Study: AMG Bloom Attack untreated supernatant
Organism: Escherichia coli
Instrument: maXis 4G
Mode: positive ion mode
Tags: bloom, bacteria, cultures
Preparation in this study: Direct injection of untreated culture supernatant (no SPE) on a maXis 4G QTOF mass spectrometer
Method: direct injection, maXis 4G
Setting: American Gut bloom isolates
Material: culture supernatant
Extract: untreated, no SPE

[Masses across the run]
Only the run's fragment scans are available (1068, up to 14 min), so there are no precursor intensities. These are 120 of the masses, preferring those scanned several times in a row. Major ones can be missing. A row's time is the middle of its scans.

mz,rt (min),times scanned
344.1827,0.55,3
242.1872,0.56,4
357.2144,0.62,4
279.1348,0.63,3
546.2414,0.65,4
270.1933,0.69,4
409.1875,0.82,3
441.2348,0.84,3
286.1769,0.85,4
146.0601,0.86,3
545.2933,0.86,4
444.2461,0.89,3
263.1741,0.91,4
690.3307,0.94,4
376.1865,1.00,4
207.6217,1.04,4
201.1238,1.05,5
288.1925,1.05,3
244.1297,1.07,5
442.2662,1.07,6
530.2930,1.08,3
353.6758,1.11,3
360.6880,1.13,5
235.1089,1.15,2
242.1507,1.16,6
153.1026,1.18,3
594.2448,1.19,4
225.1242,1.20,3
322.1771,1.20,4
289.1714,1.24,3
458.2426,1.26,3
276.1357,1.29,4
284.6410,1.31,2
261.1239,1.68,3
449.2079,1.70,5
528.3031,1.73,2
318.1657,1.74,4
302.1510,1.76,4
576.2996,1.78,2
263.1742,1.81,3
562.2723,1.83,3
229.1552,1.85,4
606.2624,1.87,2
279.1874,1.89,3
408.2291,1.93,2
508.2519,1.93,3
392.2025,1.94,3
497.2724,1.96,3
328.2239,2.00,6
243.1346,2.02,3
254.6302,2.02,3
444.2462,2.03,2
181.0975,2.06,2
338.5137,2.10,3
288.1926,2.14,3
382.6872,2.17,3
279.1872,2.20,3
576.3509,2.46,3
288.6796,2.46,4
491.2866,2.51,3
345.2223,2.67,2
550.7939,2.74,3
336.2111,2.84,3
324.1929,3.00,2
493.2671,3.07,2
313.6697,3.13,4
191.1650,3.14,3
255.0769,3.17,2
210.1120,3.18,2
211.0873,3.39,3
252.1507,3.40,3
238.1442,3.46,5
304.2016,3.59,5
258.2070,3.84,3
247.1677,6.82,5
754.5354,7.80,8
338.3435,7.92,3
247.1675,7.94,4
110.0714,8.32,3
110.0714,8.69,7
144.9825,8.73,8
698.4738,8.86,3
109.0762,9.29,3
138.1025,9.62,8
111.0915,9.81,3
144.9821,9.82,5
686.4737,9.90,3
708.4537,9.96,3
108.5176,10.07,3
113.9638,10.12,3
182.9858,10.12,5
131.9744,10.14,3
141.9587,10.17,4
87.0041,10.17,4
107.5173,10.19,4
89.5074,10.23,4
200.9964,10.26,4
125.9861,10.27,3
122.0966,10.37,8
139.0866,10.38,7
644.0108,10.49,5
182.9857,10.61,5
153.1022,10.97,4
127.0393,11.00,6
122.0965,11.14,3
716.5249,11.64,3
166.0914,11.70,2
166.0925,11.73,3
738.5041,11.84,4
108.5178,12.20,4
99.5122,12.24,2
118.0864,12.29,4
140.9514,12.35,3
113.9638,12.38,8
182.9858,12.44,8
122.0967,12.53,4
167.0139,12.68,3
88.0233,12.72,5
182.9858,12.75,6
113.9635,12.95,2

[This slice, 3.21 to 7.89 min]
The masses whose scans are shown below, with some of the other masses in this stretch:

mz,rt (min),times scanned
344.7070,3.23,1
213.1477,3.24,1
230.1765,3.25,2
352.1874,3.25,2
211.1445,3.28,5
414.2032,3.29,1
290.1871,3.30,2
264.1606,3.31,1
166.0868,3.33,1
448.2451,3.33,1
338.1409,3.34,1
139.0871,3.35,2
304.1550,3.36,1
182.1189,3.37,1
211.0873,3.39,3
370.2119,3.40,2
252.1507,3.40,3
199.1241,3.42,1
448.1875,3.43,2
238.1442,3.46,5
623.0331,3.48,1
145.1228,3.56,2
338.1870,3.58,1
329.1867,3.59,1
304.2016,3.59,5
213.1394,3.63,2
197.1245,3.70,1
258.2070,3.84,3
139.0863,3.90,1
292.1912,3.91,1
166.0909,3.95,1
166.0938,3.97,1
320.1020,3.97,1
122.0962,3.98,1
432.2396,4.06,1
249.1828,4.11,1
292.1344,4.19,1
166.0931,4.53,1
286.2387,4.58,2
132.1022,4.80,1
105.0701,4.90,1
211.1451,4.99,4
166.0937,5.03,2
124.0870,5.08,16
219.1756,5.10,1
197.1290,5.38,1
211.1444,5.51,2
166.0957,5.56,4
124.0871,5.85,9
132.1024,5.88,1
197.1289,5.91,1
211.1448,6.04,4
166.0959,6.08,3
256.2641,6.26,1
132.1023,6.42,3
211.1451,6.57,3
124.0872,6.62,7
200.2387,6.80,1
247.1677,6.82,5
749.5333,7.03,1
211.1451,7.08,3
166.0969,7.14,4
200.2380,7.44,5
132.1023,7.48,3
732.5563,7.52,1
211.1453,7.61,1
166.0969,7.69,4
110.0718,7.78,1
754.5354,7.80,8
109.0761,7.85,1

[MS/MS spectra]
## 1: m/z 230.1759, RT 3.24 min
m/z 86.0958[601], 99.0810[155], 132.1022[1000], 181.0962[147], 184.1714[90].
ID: C12H24NO3+; most likely C12H23NO3 as [M+H]+. No structure assigned. Class: Carboxylic acids and derivatives.
Annotated peaks: 86.0958 C5H12N+ (C7H12O3 lost) | 99.0810 C6H11O+ (C6H13NO2 lost) | 132.1022 C6H14NO2+ (C6H10O lost)

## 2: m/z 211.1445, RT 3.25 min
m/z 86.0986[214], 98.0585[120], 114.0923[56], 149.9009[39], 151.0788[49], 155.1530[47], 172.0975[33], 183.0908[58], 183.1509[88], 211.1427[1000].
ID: C11H19N2O2+; most likely C11H18N2O2 as [M+H]+. No structure assigned.

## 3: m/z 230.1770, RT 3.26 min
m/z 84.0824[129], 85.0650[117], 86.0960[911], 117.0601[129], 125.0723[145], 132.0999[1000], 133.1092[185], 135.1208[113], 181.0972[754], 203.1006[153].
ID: C12H24NO3+; most likely C12H23NO3 as [M+H]+. No structure assigned. Some main peaks are unassigned, so the spectrum may be mixed.

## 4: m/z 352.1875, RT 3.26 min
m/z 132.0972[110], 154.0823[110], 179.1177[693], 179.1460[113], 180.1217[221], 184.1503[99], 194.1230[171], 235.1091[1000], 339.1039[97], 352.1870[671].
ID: Best ion formula, uncertain: C17H26N3O5+.
Annotated peaks: 154.0823 C3H12N3O4+ (C14H14O lost) | 179.1177 C10H15N2O+ (C7H11NO4 lost) | 235.1091 C12H15N2O3+ (C5H11NO2 lost) | 352.1870 precursor

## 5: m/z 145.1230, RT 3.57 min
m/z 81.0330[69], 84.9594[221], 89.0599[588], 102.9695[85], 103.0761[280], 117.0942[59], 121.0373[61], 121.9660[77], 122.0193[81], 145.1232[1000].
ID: C8H17O2+; most likely C8H16O2 as [M+H]+. No structure assigned.
Candidates for C8H16O2 [M+H]+, with the chance of each: octanoate, CCCCCCCC(=O)O 0.46 | Methyl heptanoate, CCCCCCC(=O)OC 0.12 | Isobutyl butyrate, CCCC(=O)OCC(C)C 0.06 | something else 0.36
Annotated peaks: 103.0761 C5H11O2+ (C3H6 lost) | 145.1232 precursor

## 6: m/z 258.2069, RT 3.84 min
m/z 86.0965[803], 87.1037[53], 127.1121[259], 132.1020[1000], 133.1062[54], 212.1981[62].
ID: C14H28NO3+; most likely C14H27NO3 as [M+H]+. No structure assigned. Class: Carboxylic acids and derivatives.
Candidates for C14H27NO3 [M+H]+, with the chance of each: Leu-C8:0, CCCCCCCC(=O)NC(CC(C)C)C(=O)O 0.14 | 3-methyl-2-(octanoylamino)pentanoic acid, CCCCCCCC(=O)NC(C(=O)O)C(C)CC (in silico) 0.06 | something else 0.80
Annotated peaks: 86.0965 C5H12N+ (C9H16O3 lost) | 127.1121 C8H15O+ (C6H13NO2 lost) | 132.1020 C6H14NO2+ (C8H14O lost)

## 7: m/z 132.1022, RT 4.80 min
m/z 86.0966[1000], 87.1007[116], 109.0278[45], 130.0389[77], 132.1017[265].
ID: C6H14NO2+; most likely C6H13NO2 as [M+H]+. No structure assigned. A better scan would help confirm this.
Annotated peaks: 86.0966 C5H12N+ (CH2O2 lost) | 132.1017 precursor

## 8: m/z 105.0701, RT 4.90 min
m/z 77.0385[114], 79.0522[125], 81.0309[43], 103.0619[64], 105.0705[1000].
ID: The ion is C8H9+.

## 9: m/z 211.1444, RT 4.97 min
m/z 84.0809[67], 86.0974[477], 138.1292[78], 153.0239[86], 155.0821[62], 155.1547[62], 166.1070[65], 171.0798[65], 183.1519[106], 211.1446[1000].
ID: C11H19N2O2+; most likely C11H18N2O2 as [M+H]+. No structure assigned.

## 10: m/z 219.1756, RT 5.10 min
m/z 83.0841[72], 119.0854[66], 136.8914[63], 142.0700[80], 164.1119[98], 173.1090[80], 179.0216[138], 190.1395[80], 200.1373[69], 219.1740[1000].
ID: Best ion formula, uncertain: C15H23O+. A better scan would help confirm this.

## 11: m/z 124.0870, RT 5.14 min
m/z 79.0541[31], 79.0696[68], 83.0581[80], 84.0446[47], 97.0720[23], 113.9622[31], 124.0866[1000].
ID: Best ion formula, uncertain: C6H10N3+.

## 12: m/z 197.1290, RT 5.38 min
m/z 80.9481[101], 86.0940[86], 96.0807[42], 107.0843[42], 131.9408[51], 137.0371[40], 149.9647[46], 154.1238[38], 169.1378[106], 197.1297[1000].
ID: C10H17N2O2+; most likely C10H16N2O2 as [M+H]+. No structure assigned.

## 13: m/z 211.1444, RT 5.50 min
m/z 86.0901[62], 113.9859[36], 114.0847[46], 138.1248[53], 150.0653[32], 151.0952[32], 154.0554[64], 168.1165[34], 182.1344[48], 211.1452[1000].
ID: The ion is C11H19N2O2+. A better scan would help confirm this.

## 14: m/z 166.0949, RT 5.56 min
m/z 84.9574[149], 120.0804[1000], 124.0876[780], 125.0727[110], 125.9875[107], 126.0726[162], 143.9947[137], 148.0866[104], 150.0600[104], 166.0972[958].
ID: No formula scored well. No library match.

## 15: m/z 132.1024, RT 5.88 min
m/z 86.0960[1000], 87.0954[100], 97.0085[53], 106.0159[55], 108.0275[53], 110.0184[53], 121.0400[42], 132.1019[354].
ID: C6H14NO2+; most likely C6H13NO2 as [M+H]+. No structure assigned. A better scan would help confirm this.
Candidates for C6H13NO2 [M+H]+, with the chance of each: Leucine, CC(C)CC(N)C(=O)O 0.47 | Isoleucine, CCC(C)C(N)C(=O)O 0.06 | something else 0.47
Annotated peaks: 86.0960 C5H12N+ (CH2O2 lost) | 132.1019 precursor

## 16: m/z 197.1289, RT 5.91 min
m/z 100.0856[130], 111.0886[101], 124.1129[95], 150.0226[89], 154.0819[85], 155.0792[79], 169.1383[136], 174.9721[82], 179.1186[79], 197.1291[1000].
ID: Best ion formula, uncertain: C10H17N2O2+.

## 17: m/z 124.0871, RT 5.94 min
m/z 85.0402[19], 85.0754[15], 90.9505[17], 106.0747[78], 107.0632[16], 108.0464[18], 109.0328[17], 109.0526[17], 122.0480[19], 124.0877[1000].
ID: C6H10N3+; most likely C6H9N3 as [M+H]+. No structure assigned.

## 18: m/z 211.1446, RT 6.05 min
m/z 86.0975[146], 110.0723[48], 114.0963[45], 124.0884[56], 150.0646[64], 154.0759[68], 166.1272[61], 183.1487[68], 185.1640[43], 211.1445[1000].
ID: C11H19N2O2+; most likely C11H18N2O2 as [M+H]+. No structure assigned.

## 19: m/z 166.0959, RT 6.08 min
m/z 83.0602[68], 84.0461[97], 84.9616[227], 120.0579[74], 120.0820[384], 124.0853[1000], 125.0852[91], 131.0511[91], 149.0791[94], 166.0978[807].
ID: Mass differences fit C2H2O to 124.0853. By mass alone: 83.0602 C4H7N2+. No formula scored well. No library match.

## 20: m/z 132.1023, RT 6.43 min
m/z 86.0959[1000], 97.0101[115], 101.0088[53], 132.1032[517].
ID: Tentatively Leucine, CC(C)CC(N)C(=O)O or a related isomer (C6H13NO2, [M+H]+). A better scan would help confirm this.
Annotated peaks: 86.0959 C5H12N+ (CH2O2 lost) | 132.1032 precursor

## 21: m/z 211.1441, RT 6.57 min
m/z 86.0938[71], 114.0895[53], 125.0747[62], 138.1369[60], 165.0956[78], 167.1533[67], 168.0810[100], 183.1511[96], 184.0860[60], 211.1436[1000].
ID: Best ion formula, uncertain: C11H19N2O2+.

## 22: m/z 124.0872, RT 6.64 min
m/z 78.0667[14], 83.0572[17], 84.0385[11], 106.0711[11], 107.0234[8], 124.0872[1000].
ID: Best ion formula, uncertain: C6H10N3+.

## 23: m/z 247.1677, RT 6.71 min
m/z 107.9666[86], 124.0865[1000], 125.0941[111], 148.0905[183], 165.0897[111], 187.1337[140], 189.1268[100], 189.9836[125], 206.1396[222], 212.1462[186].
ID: The ion is C12H19N6+. A better scan would help confirm this.
Annotated peaks: 124.0865 C6H10N3+ (C6H9N3 lost) | 189.1268 C11H15N3+• | 206.1396 C10H16N5+ (C2H3N lost)

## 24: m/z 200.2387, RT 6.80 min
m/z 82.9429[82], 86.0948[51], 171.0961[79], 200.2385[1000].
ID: Best ion formula, uncertain: C13H30N+. A better scan would help confirm this.

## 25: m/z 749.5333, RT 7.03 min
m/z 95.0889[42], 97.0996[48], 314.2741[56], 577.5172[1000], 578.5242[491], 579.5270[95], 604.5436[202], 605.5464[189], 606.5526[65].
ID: C40H78O10P+; most likely C40H77O10P as [M+H]+. No structure assigned. Class: Glycerophospholipids.
Annotated peaks: 577.5172 C37H69O4+ (C3H9O6P lost) | 604.5436 C39H72O4+•

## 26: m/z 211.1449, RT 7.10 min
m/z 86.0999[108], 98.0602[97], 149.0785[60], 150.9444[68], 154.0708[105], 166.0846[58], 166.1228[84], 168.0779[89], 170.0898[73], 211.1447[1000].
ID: Best ion formula, uncertain: C11H19N2O2+.

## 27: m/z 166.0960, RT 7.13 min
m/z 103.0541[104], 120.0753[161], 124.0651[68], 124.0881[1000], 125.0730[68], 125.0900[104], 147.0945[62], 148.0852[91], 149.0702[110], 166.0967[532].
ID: Mass differences fit NH3 to 149.0702. No formula scored well. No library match.

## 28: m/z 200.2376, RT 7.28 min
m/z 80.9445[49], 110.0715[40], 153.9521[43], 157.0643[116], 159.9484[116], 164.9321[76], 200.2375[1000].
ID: Best ion formula, uncertain: C13H30N+.

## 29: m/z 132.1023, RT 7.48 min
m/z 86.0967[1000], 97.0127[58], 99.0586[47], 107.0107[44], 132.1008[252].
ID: C6H14NO2+; most likely C6H13NO2 as [M+H]+. No structure assigned. Class: Carboxylic acids and derivatives. A better scan would help confirm this.
Candidates for C6H13NO2 [M+H]+, with the chance of each: Leucine, CC(C)CC(N)C(=O)O 0.47 | Isoleucine, CCC(C)C(N)C(=O)O 0.06 | something else 0.47
Annotated peaks: 86.0967 C5H12N+ (CH2O2 lost) | 132.1008 precursor

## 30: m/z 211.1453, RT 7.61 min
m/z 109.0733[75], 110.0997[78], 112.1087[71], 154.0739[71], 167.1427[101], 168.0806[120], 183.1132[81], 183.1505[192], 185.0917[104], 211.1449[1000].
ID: The ion is C11H19N2O2+. A better scan would help confirm this.

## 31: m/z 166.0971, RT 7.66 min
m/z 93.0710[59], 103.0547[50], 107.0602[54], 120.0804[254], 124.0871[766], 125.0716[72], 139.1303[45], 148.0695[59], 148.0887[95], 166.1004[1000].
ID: Mass differences fit C2H2O to 124.0871. Ranked ion formulas (unconfirmed): C8H12N3O+, score 0.77. Top candidate: [M+H]+ of C8H11N3O. Assuming C8H12N3O+: fragment formulas: 125.0716 C6H9N2O+, 124.0871 C6H10N3+, 107.0602 C6H7N2+, 93.0710 C7H9+. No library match.

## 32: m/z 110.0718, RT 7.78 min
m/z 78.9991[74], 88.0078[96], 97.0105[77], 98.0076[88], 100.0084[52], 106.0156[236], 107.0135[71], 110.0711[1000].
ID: Best ion formula, uncertain: C5H8N3+. A better scan would help confirm this.

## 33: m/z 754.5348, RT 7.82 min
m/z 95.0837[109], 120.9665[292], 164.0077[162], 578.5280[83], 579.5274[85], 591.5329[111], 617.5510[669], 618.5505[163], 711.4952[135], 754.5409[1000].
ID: Tentatively the lipid PE 35:1 (C40H78NO8P, [M+Na]+). A better scan would help confirm this.
Annotated peaks: 164.0077 C2H8NNaO4P+ | 711.4952 C38H73NaO8P+ (C2H5N lost) | 754.5409 precursor

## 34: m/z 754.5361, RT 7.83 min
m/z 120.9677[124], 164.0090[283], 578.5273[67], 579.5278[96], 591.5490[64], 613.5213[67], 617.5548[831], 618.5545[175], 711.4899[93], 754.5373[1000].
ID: Tentatively the lipid PE 35:1 (C40H78NO8P, [M+Na]+).
Annotated peaks: 120.9677 C2H2O4P+ | 164.0090 C2H8NNaO4P+ | 591.5490 C35H76O4P+ (C5H2NNaO4 lost) | 711.4899 C38H73NaO8P+ (C2H5N lost) | 754.5373 precursor

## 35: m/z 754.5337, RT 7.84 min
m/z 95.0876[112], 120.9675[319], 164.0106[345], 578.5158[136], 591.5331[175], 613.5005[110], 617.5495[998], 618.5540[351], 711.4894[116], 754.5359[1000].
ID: Tentatively the lipid PE 35:1 (C40H78NO8P, [M+Na]+). A better scan would help confirm this.
Annotated peaks: 617.5495 C38H74NaO4+ (C2H4NO4P lost) | 711.4894 C38H73NaO8P+ (C2H5N lost) | 754.5359 precursor

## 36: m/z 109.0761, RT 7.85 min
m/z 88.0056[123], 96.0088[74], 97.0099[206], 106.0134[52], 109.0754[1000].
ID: C6H9N2+; most likely C6H8N2 as [M+H]+. No structure assigned.

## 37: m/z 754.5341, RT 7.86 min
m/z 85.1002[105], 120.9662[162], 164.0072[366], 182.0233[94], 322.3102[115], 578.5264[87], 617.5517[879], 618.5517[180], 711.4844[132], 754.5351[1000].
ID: Tentatively the lipid PE 35:1 (C40H78NO8P, [M+Na]+). A better scan would help confirm this.
Annotated peaks: 85.1002 C6H13+ | 754.5351 precursor

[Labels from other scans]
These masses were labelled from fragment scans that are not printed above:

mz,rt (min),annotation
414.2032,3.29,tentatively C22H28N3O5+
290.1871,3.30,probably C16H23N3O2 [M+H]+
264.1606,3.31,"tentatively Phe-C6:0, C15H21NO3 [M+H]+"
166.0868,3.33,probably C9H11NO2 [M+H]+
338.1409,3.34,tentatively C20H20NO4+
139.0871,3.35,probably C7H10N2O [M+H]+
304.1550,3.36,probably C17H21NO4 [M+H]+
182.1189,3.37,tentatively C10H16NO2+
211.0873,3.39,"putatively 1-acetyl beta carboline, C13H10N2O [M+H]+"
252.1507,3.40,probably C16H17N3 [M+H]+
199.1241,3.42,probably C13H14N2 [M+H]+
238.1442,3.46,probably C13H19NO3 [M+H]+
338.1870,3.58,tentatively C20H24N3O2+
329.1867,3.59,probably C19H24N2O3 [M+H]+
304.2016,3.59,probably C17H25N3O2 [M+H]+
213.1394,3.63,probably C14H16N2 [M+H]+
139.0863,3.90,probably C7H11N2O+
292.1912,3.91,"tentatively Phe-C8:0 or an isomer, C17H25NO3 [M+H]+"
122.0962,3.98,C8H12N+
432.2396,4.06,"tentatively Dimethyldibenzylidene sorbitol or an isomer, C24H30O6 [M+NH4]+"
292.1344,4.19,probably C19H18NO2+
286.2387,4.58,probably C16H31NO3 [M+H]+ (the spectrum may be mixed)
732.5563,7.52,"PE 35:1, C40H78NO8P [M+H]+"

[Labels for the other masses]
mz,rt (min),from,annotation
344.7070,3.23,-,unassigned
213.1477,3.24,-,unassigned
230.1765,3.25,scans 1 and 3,probably C12H23NO3 [M+H]+
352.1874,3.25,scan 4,tentatively C17H26N3O5+
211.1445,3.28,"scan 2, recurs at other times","probably C11H18N2O2 [M+H]+ (perhaps background, or a peak's tail)"
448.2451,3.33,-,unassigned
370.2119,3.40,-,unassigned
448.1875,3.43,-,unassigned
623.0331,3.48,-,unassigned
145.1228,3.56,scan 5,probably C8H16O2 [M+H]+
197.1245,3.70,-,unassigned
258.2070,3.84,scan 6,probably C14H27NO3 [M+H]+
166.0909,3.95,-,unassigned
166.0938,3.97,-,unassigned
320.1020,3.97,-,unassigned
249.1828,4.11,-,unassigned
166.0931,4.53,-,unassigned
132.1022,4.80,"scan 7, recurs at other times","probably C6H13NO2 [M+H]+ (perhaps background, or a peak's tail)"
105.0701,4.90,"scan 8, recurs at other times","probably C8H9+ (perhaps background, or a peak's tail)"
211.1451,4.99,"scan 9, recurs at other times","probably C11H18N2O2 [M+H]+ (perhaps background, or a peak's tail)"
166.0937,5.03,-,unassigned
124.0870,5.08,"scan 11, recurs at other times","tentatively C6H10N3+ (perhaps background, or a peak's tail)"
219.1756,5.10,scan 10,tentatively C15H23O+
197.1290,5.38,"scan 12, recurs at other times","probably C10H16N2O2 [M+H]+ (perhaps background, or a peak's tail)"
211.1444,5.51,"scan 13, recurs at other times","probably C11H19N2O2+ (perhaps background, or a peak's tail)"
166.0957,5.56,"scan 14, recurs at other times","unassigned (perhaps background, or a peak's tail)"
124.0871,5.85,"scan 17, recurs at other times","probably C6H9N3 [M+H]+ (perhaps background, or a peak's tail)"
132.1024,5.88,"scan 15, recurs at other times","probably C6H13NO2 [M+H]+ (perhaps background, or a peak's tail)"
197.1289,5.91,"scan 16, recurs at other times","tentatively C10H17N2O2+ (perhaps background, or a peak's tail)"
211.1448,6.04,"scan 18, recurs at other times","probably C11H18N2O2 [M+H]+ (perhaps background, or a peak's tail)"
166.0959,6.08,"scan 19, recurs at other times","unassigned (perhaps background, or a peak's tail)"
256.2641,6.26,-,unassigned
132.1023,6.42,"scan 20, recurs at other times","tentatively Leucine or an isomer, C6H13NO2 [M+H]+ (perhaps background, or a peak's tail)"
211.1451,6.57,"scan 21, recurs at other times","tentatively C11H19N2O2+ (perhaps background, or a peak's tail)"
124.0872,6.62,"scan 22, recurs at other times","tentatively C6H10N3+ (perhaps background, or a peak's tail)"
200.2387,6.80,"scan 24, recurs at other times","tentatively C13H30N+ (perhaps background, or a peak's tail)"
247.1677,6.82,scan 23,probably C12H19N6+
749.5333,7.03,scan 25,probably C40H77O10P [M+H]+
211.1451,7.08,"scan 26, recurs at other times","tentatively C11H19N2O2+ (perhaps background, or a peak's tail)"
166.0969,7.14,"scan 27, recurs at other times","unassigned (perhaps background, or a peak's tail)"
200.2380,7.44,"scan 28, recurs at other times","tentatively C13H30N+ (perhaps background, or a peak's tail)"
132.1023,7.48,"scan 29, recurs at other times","probably C6H13NO2 [M+H]+ (perhaps background, or a peak's tail)"
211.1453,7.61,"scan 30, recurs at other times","probably C11H19N2O2+ (perhaps background, or a peak's tail)"
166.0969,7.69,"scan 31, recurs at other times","unassigned (perhaps background, or a peak's tail)"
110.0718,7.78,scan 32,tentatively C5H8N3+
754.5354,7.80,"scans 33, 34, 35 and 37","tentatively PE 35:1, C40H78NO8P [M+Na]+"
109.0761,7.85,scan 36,probably C6H8N2 [M+H]+